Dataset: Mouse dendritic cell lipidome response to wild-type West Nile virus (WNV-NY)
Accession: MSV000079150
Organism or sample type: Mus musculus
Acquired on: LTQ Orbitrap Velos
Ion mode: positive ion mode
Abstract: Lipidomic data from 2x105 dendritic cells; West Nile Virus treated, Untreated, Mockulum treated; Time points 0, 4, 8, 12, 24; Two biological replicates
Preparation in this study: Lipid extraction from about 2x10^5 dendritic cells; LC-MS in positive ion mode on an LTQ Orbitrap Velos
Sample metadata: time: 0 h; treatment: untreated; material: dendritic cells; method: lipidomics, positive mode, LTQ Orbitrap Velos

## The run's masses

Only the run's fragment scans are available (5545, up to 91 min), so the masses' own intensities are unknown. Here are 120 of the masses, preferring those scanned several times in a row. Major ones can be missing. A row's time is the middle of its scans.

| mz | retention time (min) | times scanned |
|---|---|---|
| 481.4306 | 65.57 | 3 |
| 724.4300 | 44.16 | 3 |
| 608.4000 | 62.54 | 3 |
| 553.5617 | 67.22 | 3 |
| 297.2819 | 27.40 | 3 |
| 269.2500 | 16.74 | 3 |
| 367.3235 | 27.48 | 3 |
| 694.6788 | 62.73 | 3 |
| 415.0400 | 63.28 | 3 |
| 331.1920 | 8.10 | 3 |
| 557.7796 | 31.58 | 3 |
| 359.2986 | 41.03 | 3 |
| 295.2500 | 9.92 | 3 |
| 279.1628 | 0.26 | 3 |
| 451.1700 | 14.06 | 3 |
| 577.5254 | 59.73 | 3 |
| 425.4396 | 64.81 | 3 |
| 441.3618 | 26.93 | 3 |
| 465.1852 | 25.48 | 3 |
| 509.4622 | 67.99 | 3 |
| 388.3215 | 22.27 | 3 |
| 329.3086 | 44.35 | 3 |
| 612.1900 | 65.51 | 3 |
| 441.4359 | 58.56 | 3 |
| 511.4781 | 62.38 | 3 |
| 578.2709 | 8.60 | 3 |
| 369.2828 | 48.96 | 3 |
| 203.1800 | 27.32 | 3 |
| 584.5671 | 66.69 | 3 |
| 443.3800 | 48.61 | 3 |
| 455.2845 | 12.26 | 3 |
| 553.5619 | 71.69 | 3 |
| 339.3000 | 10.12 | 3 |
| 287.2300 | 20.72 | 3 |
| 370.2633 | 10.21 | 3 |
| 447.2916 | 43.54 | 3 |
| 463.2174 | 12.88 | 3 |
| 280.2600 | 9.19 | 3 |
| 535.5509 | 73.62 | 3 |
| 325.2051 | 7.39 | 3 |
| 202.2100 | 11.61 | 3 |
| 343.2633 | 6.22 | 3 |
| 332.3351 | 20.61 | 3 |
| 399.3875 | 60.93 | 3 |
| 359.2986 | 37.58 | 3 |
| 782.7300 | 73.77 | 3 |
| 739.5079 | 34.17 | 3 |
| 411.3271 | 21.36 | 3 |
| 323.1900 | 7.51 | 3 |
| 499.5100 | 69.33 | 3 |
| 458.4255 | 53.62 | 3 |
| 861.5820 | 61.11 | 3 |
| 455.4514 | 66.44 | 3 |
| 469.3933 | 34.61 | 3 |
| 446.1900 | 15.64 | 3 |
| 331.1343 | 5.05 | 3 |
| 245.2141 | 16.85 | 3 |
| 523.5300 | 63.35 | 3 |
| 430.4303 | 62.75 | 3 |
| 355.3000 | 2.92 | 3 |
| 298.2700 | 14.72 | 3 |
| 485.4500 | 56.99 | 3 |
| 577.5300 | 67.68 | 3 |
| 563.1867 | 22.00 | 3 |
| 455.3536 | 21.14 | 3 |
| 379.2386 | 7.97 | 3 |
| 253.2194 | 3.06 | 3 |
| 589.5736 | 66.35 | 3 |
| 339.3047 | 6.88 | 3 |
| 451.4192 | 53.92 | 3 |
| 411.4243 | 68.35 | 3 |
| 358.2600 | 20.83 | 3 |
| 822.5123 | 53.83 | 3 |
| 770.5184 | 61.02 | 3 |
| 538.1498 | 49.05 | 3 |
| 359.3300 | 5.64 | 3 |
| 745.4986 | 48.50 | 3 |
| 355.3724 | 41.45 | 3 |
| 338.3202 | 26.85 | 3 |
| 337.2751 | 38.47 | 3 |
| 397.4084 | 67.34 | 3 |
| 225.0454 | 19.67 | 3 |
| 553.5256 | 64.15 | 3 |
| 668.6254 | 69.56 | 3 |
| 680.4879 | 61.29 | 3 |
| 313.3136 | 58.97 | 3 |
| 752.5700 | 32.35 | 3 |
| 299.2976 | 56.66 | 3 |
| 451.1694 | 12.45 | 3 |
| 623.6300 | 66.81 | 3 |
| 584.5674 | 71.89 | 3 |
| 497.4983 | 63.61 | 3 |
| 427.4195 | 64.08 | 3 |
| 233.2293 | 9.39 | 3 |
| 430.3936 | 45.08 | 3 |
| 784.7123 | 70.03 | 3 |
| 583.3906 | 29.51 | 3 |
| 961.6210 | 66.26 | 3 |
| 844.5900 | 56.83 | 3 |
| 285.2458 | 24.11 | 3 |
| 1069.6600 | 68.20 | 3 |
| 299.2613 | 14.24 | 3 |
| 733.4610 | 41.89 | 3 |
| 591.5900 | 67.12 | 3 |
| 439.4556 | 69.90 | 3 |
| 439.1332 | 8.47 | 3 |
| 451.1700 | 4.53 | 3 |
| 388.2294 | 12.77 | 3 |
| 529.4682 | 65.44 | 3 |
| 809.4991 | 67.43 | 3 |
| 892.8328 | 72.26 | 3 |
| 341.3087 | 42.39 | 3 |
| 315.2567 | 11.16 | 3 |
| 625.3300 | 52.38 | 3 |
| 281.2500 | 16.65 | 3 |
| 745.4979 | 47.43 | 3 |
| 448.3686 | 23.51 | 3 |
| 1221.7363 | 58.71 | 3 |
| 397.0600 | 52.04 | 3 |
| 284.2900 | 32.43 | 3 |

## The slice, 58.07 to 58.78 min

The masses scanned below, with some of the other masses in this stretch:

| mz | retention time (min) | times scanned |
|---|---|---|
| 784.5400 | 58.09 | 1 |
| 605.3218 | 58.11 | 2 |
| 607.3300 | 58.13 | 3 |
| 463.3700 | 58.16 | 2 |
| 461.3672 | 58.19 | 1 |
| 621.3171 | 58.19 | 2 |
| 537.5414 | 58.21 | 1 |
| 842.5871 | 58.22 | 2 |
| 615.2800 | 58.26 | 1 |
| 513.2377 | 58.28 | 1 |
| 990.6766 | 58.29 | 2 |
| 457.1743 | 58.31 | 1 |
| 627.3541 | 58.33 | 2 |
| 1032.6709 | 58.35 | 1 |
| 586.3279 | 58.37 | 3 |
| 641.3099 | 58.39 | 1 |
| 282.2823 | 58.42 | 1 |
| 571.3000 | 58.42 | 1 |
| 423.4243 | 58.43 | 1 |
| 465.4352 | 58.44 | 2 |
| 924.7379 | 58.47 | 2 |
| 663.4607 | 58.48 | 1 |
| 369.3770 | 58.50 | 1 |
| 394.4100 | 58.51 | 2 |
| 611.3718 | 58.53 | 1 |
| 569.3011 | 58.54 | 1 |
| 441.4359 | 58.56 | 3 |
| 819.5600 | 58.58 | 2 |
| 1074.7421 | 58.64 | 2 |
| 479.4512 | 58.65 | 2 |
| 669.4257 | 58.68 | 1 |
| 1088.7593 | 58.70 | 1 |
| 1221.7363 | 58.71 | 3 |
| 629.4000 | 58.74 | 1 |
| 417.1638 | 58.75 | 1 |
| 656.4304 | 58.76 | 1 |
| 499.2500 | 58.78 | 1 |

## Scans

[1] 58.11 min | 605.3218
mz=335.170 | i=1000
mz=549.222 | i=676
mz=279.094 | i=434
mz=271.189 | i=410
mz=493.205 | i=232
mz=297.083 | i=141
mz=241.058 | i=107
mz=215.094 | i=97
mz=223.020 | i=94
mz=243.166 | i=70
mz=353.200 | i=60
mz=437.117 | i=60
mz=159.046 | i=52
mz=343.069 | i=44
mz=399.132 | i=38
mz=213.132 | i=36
[M+H]+ of C33H50O6P2, probably Bis (2,4-di-tert-butylphenyl) pentaerythritol diphosphite, CC(C)(C)c1ccc(OP2OCC3(CO2)COP(Oc2ccc(C(C)(C)C)cc2C(C)(C)C)OC3)c(C(C)(C)C)c1. This scan alone may not settle the call. Estimated probability 0.73.
Annotated peaks:
- m/z 159.046 C10H7O2+
Possible structures for C33H50O6P2 [M+H]+ (probability):
- Bis (2,4-di-tert-butylphenyl) pentaerythritol diphosphite, CC(C)(C)c1ccc(OP2OCC3(CO2)COP(Oc2ccc(C(C)(C)C)cc2C(C)(C)C)OC3)c(C(C)(C)C)c1 (0.73)
- something else (0.27)

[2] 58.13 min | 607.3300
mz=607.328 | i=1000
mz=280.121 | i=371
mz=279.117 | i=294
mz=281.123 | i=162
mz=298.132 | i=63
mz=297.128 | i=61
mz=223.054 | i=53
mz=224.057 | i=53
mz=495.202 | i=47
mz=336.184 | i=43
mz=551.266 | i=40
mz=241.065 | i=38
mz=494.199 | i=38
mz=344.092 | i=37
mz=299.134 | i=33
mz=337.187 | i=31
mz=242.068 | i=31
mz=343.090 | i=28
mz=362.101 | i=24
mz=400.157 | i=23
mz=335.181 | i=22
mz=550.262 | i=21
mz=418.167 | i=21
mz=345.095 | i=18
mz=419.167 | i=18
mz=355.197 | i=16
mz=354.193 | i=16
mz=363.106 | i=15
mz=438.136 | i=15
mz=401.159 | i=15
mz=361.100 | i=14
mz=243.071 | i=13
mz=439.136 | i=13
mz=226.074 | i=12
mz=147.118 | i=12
Ion formula probably C33H51O6P2+. What was isolated is the M+2 isotope of that ion.

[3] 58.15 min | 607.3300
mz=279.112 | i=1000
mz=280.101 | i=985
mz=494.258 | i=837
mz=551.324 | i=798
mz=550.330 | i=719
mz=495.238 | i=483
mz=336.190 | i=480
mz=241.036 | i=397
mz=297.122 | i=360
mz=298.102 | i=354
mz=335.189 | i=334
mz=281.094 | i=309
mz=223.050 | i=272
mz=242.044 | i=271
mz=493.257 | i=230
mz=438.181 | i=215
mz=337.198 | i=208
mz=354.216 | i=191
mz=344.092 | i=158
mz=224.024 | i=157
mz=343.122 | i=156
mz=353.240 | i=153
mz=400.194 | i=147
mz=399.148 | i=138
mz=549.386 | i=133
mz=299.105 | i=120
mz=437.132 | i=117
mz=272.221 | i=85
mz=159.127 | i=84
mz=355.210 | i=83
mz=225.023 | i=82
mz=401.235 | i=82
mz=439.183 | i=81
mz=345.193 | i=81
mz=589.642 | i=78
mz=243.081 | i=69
Ion formula probably C33H51O6P2+. What was isolated is the M+2 isotope of that ion. Estimated probability 0.57.

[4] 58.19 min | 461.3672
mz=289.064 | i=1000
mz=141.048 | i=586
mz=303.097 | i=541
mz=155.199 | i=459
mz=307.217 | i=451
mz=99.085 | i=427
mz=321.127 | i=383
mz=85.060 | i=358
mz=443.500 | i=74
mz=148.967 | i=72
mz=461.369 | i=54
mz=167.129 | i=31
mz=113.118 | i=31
Ion formula probably C29H49O4+. This scan alone may not settle the call. Some main peaks are unassigned, so the spectrum may be mixed.

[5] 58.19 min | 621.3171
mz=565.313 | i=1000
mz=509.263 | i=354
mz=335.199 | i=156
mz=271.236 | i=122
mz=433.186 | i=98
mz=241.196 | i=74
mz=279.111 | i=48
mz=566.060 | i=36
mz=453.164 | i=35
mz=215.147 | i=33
Composition C33H51O7P2+; not identified further. This scan alone may not settle the call. Some main peaks are unassigned, so the spectrum may be mixed.

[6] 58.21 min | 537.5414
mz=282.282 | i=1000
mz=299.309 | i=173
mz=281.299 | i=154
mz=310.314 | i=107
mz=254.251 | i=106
C34H69N2O2+; most likely C34H68N2O2 as [M+H]+. No structure assigned. Estimated probability 0.99. Class: Fatty Acyls.
Annotated peaks:
- m/z 310.314 C20H40NO+
- m/z 299.309 C18H39N2O+
- m/z 282.282 C18H36NO+
- m/z 281.299 C18H37N2+
- m/z 254.251 C16H32NO+

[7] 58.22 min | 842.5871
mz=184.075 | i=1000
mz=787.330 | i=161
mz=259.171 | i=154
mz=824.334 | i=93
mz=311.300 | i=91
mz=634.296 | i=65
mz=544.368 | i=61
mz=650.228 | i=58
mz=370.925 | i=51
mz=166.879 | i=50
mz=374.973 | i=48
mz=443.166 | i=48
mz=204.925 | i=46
Ion formula probably C46H85NO10P+. Estimated probability 0.51.
Annotated peaks:
- m/z 544.368 C25H55NO9P+
- m/z 311.300 C20H39O2+
- m/z 259.171 C17H23O2+
- m/z 184.075 C5H15NO4P+

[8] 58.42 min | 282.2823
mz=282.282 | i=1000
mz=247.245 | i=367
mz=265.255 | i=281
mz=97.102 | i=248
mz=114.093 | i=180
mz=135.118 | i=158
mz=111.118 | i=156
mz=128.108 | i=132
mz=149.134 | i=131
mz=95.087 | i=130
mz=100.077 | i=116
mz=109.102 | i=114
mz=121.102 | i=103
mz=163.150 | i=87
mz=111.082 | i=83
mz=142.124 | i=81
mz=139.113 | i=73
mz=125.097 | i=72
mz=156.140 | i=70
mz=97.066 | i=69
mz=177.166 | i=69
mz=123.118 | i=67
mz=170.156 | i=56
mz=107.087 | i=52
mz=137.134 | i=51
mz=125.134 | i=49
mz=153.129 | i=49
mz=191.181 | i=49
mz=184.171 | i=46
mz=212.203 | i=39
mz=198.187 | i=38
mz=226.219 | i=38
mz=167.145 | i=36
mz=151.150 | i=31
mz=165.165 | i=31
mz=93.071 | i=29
Probably FA 18:1 amide, C18H35NO, as [M+H]+. Estimated probability 0.75.
Annotated peaks:
- m/z 282.282 precursor
- m/z 265.255 C18H33O+
- m/z 247.245 C18H31+
- m/z 226.219 C14H28NO+
- m/z 212.203 C13H26NO+
- m/z 198.187 C12H24NO+
- m/z 184.171 C11H22NO+
- m/z 170.156 C10H20NO+
- m/z 167.145 C11H19O+
- m/z 165.165 C12H21+
- m/z 156.140 C9H18NO+
- m/z 153.129 C10H17O+
- m/z 151.150 C11H19+
- m/z 149.134 C11H17+
- m/z 142.124 C8H16NO+
- m/z 139.113 C9H15O+
- m/z 137.134 C10H17+
- m/z 135.118 C10H15+
- m/z 128.108 C7H14NO+
- m/z 125.134 C9H17+
- m/z 125.097 C8H13O+
- m/z 123.118 C9H15+
- m/z 121.102 C9H13+
- m/z 114.093 C6H12NO+
- m/z 111.118 C8H15+
- m/z 111.082 C7H11O+
- m/z 109.102 C8H13+
- m/z 107.087 C8H11+
- m/z 100.077 C5H10NO+
- m/z 97.102 C7H13+
- m/z 97.066 C6H9O+
- m/z 95.087 C7H11+
- m/z 93.071 C7H9+

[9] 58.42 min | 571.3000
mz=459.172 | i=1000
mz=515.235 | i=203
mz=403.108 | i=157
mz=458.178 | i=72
Tentatively Belfosdil, CCCCOP(=O)(CC(CCOc1ccccc1)CP(=O)(OCCCC)OCCCC)OCCCC or a related isomer (C27H50O7P2, [M+Na]+). Estimated probability 0.64. Class: Organic phosphonic acids and derivatives.
Annotated peaks:
- m/z 515.235 C23H42NaO7P2+
- m/z 459.172 C19H34NaO7P2+
- m/z 403.108 C15H26NaO7P2+
Possible structures for C27H50O7P2 [M+Na]+ (probability):
- Belfosdil, CCCCOP(=O)(CC(CCOc1ccccc1)CP(=O)(OCCCC)OCCCC)OCCCC (0.29)
- something else (0.71)

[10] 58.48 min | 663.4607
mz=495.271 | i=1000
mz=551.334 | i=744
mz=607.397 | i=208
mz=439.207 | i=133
[M+H]+ of C42H63O4P, probably Tris(2,4-di-tert-butylphenyl)phosphate, CC(C)(C)c1ccc(OP(=O)(Oc2ccc(C(C)(C)C)cc2C(C)(C)C)Oc2ccc(C(C)(C)C)cc2C(C)(C)C)c(C(C)(C)C)c1. Estimated probability 0.80.
Annotated peaks:
- m/z 607.397 C38H56O4P+
- m/z 551.334 C34H48O4P+
- m/z 495.271 C30H40O4P+
- m/z 439.207 C26H32O4P+
Possible structures for C42H63O4P [M+H]+ (probability):
- Tris(2,4-di-tert-butylphenyl)phosphate, CC(C)(C)c1ccc(OP(=O)(Oc2ccc(C(C)(C)C)cc2C(C)(C)C)Oc2ccc(C(C)(C)C)cc2C(C)(C)C)c(C(C)(C)C)c1 (0.80)
- tris(3,5-ditert-butylphenyl) phosphate, CC(C)(C)c1cc(OP(=O)(Oc2cc(C(C)(C)C)cc(C(C)(C)C)c2)Oc2cc(C(C)(C)C)cc(C(C)(C)C)c2)cc(C(C)(C)C)c1 (0.04)
- something else (0.16)

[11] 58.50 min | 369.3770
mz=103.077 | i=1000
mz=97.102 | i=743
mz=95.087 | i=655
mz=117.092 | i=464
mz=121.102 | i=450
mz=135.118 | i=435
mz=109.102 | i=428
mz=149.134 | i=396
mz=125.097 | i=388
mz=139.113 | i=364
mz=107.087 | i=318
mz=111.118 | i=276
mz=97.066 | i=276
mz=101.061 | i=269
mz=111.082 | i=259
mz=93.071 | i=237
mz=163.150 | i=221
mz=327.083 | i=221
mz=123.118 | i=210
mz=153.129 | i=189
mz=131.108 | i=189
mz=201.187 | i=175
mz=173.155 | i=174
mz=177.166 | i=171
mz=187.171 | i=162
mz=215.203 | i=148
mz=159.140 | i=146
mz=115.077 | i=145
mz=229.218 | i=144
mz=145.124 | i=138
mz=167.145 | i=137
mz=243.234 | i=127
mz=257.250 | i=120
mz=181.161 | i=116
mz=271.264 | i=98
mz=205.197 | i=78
Tentatively Methyl tricosanoate, CCCCCCCCCCCCCCCCCCCCCCC(=O)OC or a related isomer (C24H48O2, [M+H]+). Estimated probability 0.52.
Annotated peaks:
- m/z 271.264 C17H35O2+
- m/z 257.250 C16H33O2+
- m/z 243.234 C15H31O2+
- m/z 229.218 C14H29O2+
- m/z 215.203 C13H27O2+
- m/z 201.187 C12H25O2+
- m/z 187.171 C11H23O2+
- m/z 181.161 C12H21O+
- m/z 177.166 C13H21+
- m/z 173.155 C10H21O2+
- m/z 167.145 C11H19O+
- m/z 163.150 C12H19+
- m/z 159.140 C9H19O2+
- m/z 153.129 C10H17O+
- m/z 149.134 C11H17+
- m/z 145.124 C8H17O2+
- m/z 139.113 C9H15O+
- m/z 135.118 C10H15+
- m/z 131.108 C7H15O2+
- m/z 125.097 C8H13O+
- m/z 123.118 C9H15+
- m/z 121.102 C9H13+
- m/z 117.092 C6H13O2+
- m/z 115.077 C6H11O2+
- m/z 111.118 C8H15+
- m/z 111.082 C7H11O+
- m/z 109.102 C8H13+
- m/z 107.087 C8H11+
- m/z 103.077 C5H11O2+
- m/z 101.061 C5H9O2+
- m/z 97.102 C7H13+
- m/z 97.066 C6H9O+
- m/z 95.087 C7H11+
- m/z 93.071 C7H9+
Possible structures for C24H48O2 [M+H]+ (probability):
- Methyl tricosanoate, CCCCCCCCCCCCCCCCCCCCCCC(=O)OC (0.23)
- Ethyl docosanoate, CCCCCCCCCCCCCCCCCCCCCC(=O)OCC (0.05)
- something else (0.72)

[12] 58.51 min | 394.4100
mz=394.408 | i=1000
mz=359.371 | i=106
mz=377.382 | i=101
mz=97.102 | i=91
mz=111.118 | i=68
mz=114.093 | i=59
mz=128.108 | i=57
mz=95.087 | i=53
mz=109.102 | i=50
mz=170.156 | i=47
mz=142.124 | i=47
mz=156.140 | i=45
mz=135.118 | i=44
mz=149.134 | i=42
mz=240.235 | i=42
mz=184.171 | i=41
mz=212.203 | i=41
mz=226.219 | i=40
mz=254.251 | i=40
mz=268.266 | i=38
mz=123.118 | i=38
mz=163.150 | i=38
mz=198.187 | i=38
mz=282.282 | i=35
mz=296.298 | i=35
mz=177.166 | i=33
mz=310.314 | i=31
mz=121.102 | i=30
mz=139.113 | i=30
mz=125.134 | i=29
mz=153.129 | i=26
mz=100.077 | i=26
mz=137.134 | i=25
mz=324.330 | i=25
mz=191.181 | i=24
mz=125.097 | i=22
Probably FA 26:1 amide, C26H51NO, as [M+H]+. Estimated probability 0.77.
Annotated peaks:
- m/z 394.408 precursor
- m/z 377.382 C26H49O+
- m/z 359.371 C26H47+
- m/z 324.330 C21H42NO+
- m/z 310.314 C20H40NO+
- m/z 296.298 C19H38NO+
- m/z 282.282 C18H36NO+
- m/z 268.266 C17H34NO+
- m/z 254.251 C16H32NO+
- m/z 240.235 C15H30NO+
- m/z 226.219 C14H28NO+
- m/z 212.203 C13H26NO+
- m/z 198.187 C12H24NO+
- m/z 191.181 C14H23+
- m/z 184.171 C11H22NO+
- m/z 177.166 C13H21+
- m/z 170.156 C10H20NO+
- m/z 163.150 C12H19+
- m/z 156.140 C9H18NO+
- m/z 153.129 C10H17O+
- m/z 149.134 C11H17+
- m/z 142.124 C8H16NO+
- m/z 139.113 C9H15O+
- m/z 137.134 C10H17+
- m/z 135.118 C10H15+
- m/z 128.108 C7H14NO+
- m/z 125.134 C9H17+
- m/z 125.097 C8H13O+
- m/z 123.118 C9H15+
- m/z 121.102 C9H13+
- m/z 114.093 C6H12NO+
- m/z 111.118 C8H15+
- m/z 109.102 C8H13+
- m/z 100.077 C5H10NO+
- m/z 97.102 C7H13+
- m/z 95.087 C7H11+

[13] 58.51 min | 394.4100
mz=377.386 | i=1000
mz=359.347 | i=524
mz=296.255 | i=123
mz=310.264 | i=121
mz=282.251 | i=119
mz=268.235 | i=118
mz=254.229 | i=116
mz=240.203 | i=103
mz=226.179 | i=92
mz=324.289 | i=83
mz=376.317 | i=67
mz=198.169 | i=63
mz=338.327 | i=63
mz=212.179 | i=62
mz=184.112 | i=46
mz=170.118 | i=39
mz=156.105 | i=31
Ion formula probably C26H52NO+. This scan alone may not settle the call. Some main peaks are unassigned, so the spectrum may be mixed.

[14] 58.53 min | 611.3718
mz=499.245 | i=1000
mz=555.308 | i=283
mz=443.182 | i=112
Ion formula probably C40H52O3P+. Estimated probability 0.66.
Annotated peaks:
- m/z 555.308 C36H44O3P+
- m/z 499.245 C32H36O3P+
- m/z 443.182 C28H28O3P+
Possible structures for C40H51O3P [M+H]+ (probability):
- CC(C)(C)c1ccc(OP(Oc2ccc(-c3ccccc3)cc2)Oc2ccc(C(C)(C)C)cc2C(C)(C)C)c(C(C)(C)C)c1 (in silico) (0.10)
- something else (0.90)

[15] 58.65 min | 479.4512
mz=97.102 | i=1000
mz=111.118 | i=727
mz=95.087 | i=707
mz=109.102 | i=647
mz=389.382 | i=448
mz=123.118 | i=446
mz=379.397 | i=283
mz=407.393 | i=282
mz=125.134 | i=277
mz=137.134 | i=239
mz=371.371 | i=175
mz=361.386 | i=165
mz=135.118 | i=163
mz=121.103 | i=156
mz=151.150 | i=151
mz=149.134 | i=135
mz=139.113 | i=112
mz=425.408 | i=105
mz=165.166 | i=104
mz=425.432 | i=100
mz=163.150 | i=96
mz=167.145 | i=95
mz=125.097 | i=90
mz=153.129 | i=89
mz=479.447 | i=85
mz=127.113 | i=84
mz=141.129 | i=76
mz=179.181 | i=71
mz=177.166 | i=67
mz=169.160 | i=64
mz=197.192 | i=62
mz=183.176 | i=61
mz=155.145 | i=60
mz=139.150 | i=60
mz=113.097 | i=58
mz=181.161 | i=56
Ion formula probably C31H59O3+. Estimated probability 0.77.
Annotated peaks:
- m/z 479.447 precursor
- m/z 425.408 C27H53O3+
- m/z 407.393 C27H51O2+
- m/z 389.382 C27H49O+
- m/z 379.397 C26H51O+
- m/z 361.386 C26H49+
- m/z 197.192 C13H25O+
- m/z 183.176 C12H23O+
- m/z 181.161 C12H21O+
- m/z 179.181 C13H23+
- m/z 177.166 C13H21+
- m/z 169.160 C11H21O+
- m/z 167.145 C11H19O+
- m/z 165.166 C12H21+
- m/z 163.150 C12H19+
- m/z 155.145 C10H19O+
- m/z 153.129 C10H17O+
- m/z 151.150 C11H19+
- m/z 149.134 C11H17+
- m/z 141.129 C9H17O+
- m/z 139.150 C10H19+
- m/z 139.113 C9H15O+
- m/z 137.134 C10H17+
- m/z 135.118 C10H15+
- m/z 127.113 C8H15O+
- m/z 125.134 C9H17+
- m/z 125.097 C8H13O+
- m/z 123.118 C9H15+
- m/z 121.103 C9H13+
- m/z 113.097 C7H13O+
- m/z 111.118 C8H15+
- m/z 109.102 C8H13+
- m/z 97.102 C7H13+
- m/z 95.087 C7H11+

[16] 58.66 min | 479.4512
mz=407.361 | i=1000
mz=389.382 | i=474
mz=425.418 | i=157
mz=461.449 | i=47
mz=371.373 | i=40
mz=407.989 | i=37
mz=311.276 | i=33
Ion formula probably C31H59O3+. This scan alone may not settle the call. Some main peaks are unassigned, so the spectrum may be mixed.

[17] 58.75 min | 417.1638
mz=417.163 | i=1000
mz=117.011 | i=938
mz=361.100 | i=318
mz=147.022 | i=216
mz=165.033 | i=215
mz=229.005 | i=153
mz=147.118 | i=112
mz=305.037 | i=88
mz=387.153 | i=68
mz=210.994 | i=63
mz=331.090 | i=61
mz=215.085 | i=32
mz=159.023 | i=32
Tentatively CC(C)(C)c1ccc(OP2OCC3(COP(O)OC3)CO2)c(C(C)(C)C)c1 or a related isomer (C19H30O6P2, [M+H]+). Estimated probability 0.52.
Annotated peaks:
- m/z 417.163 precursor
- m/z 387.153 C18H29O5P2+
- m/z 361.100 C15H23O6P2+
- m/z 331.090 C14H21O5P2+
- m/z 305.037 C11H15O6P2+
- m/z 147.118 C11H15+
- m/z 147.022 C5H8O3P+
Possible structures for C19H30O6P2 [M+H]+ (probability):
- CC(C)(C)c1ccc(OP2OCC3(COP(O)OC3)CO2)c(C(C)(C)C)c1 (0.35)
- CC(C)(C)c1cccc(C(C)(C)C)c1OP1OCC2(COP(O)OC2)CO1 (in silico) (0.03)
- something else (0.62)

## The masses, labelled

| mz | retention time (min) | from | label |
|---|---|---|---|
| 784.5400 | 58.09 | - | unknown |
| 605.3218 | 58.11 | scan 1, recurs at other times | likely Bis (2,4-di-tert-butylphenyl) pentaerythritol diphosphite, C33H50O6P2 [M+H]+, usually a lab contaminant (perhaps background, or a peak's tail) |
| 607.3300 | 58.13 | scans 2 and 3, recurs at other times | perhaps an isotope peak of C33H51O6P2+ (perhaps background, or a peak's tail) |
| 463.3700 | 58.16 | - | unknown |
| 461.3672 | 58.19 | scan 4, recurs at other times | tentatively C29H49O4+ (the spectrum may be mixed) (perhaps background, or a peak's tail) |
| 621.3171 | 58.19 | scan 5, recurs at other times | probably C33H51O7P2+ (the spectrum may be mixed) (perhaps background, or a peak's tail) |
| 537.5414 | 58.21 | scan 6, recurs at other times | probably C34H68N2O2 [M+H]+ (perhaps background, or a peak's tail) |
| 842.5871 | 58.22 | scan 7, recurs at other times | tentatively C46H85NO10P+ (perhaps background, or a peak's tail) |
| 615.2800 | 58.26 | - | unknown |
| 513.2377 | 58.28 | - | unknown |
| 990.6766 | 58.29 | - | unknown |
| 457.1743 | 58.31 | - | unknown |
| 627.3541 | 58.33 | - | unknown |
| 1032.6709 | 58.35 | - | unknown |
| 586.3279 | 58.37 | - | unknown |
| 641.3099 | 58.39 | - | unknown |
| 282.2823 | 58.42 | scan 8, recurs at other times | likely FA 18:1 amide, C18H35NO [M+H]+, usually a lab contaminant (perhaps background, or a peak's tail) |
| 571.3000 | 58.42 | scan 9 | tentatively Belfosdil or an isomer, C27H50O7P2 [M+Na]+ |
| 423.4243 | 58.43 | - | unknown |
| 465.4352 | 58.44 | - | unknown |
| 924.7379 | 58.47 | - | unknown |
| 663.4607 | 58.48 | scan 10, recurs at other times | likely Tris(2,4-di-tert-butylphenyl)phosphate, C42H63O4P [M+H]+, usually a lab contaminant (perhaps background, or a peak's tail) |
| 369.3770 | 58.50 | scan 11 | tentatively Methyl tricosanoate or an isomer, C24H48O2 [M+H]+ |
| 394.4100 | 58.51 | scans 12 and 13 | likely FA 26:1 amide, C26H51NO [M+H]+, usually a lab contaminant |
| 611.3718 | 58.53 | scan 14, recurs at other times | tentatively C40H52O3P+ (perhaps background, or a peak's tail) |
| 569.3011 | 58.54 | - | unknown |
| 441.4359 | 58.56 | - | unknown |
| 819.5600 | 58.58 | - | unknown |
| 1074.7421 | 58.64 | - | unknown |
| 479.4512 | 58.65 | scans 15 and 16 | tentatively C31H59O3+ |
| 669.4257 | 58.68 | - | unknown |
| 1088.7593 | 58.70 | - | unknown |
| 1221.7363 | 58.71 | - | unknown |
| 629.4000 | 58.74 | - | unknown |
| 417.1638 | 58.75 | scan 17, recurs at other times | tentatively CC(C)(C)c1ccc(OP2OCC3(COP(O)OC3)CO2)c(C(C)(C)C)c1 or an isomer, C19H30O6P2 [M+H]+, usually a lab contaminant (perhaps background, or a peak's tail) |
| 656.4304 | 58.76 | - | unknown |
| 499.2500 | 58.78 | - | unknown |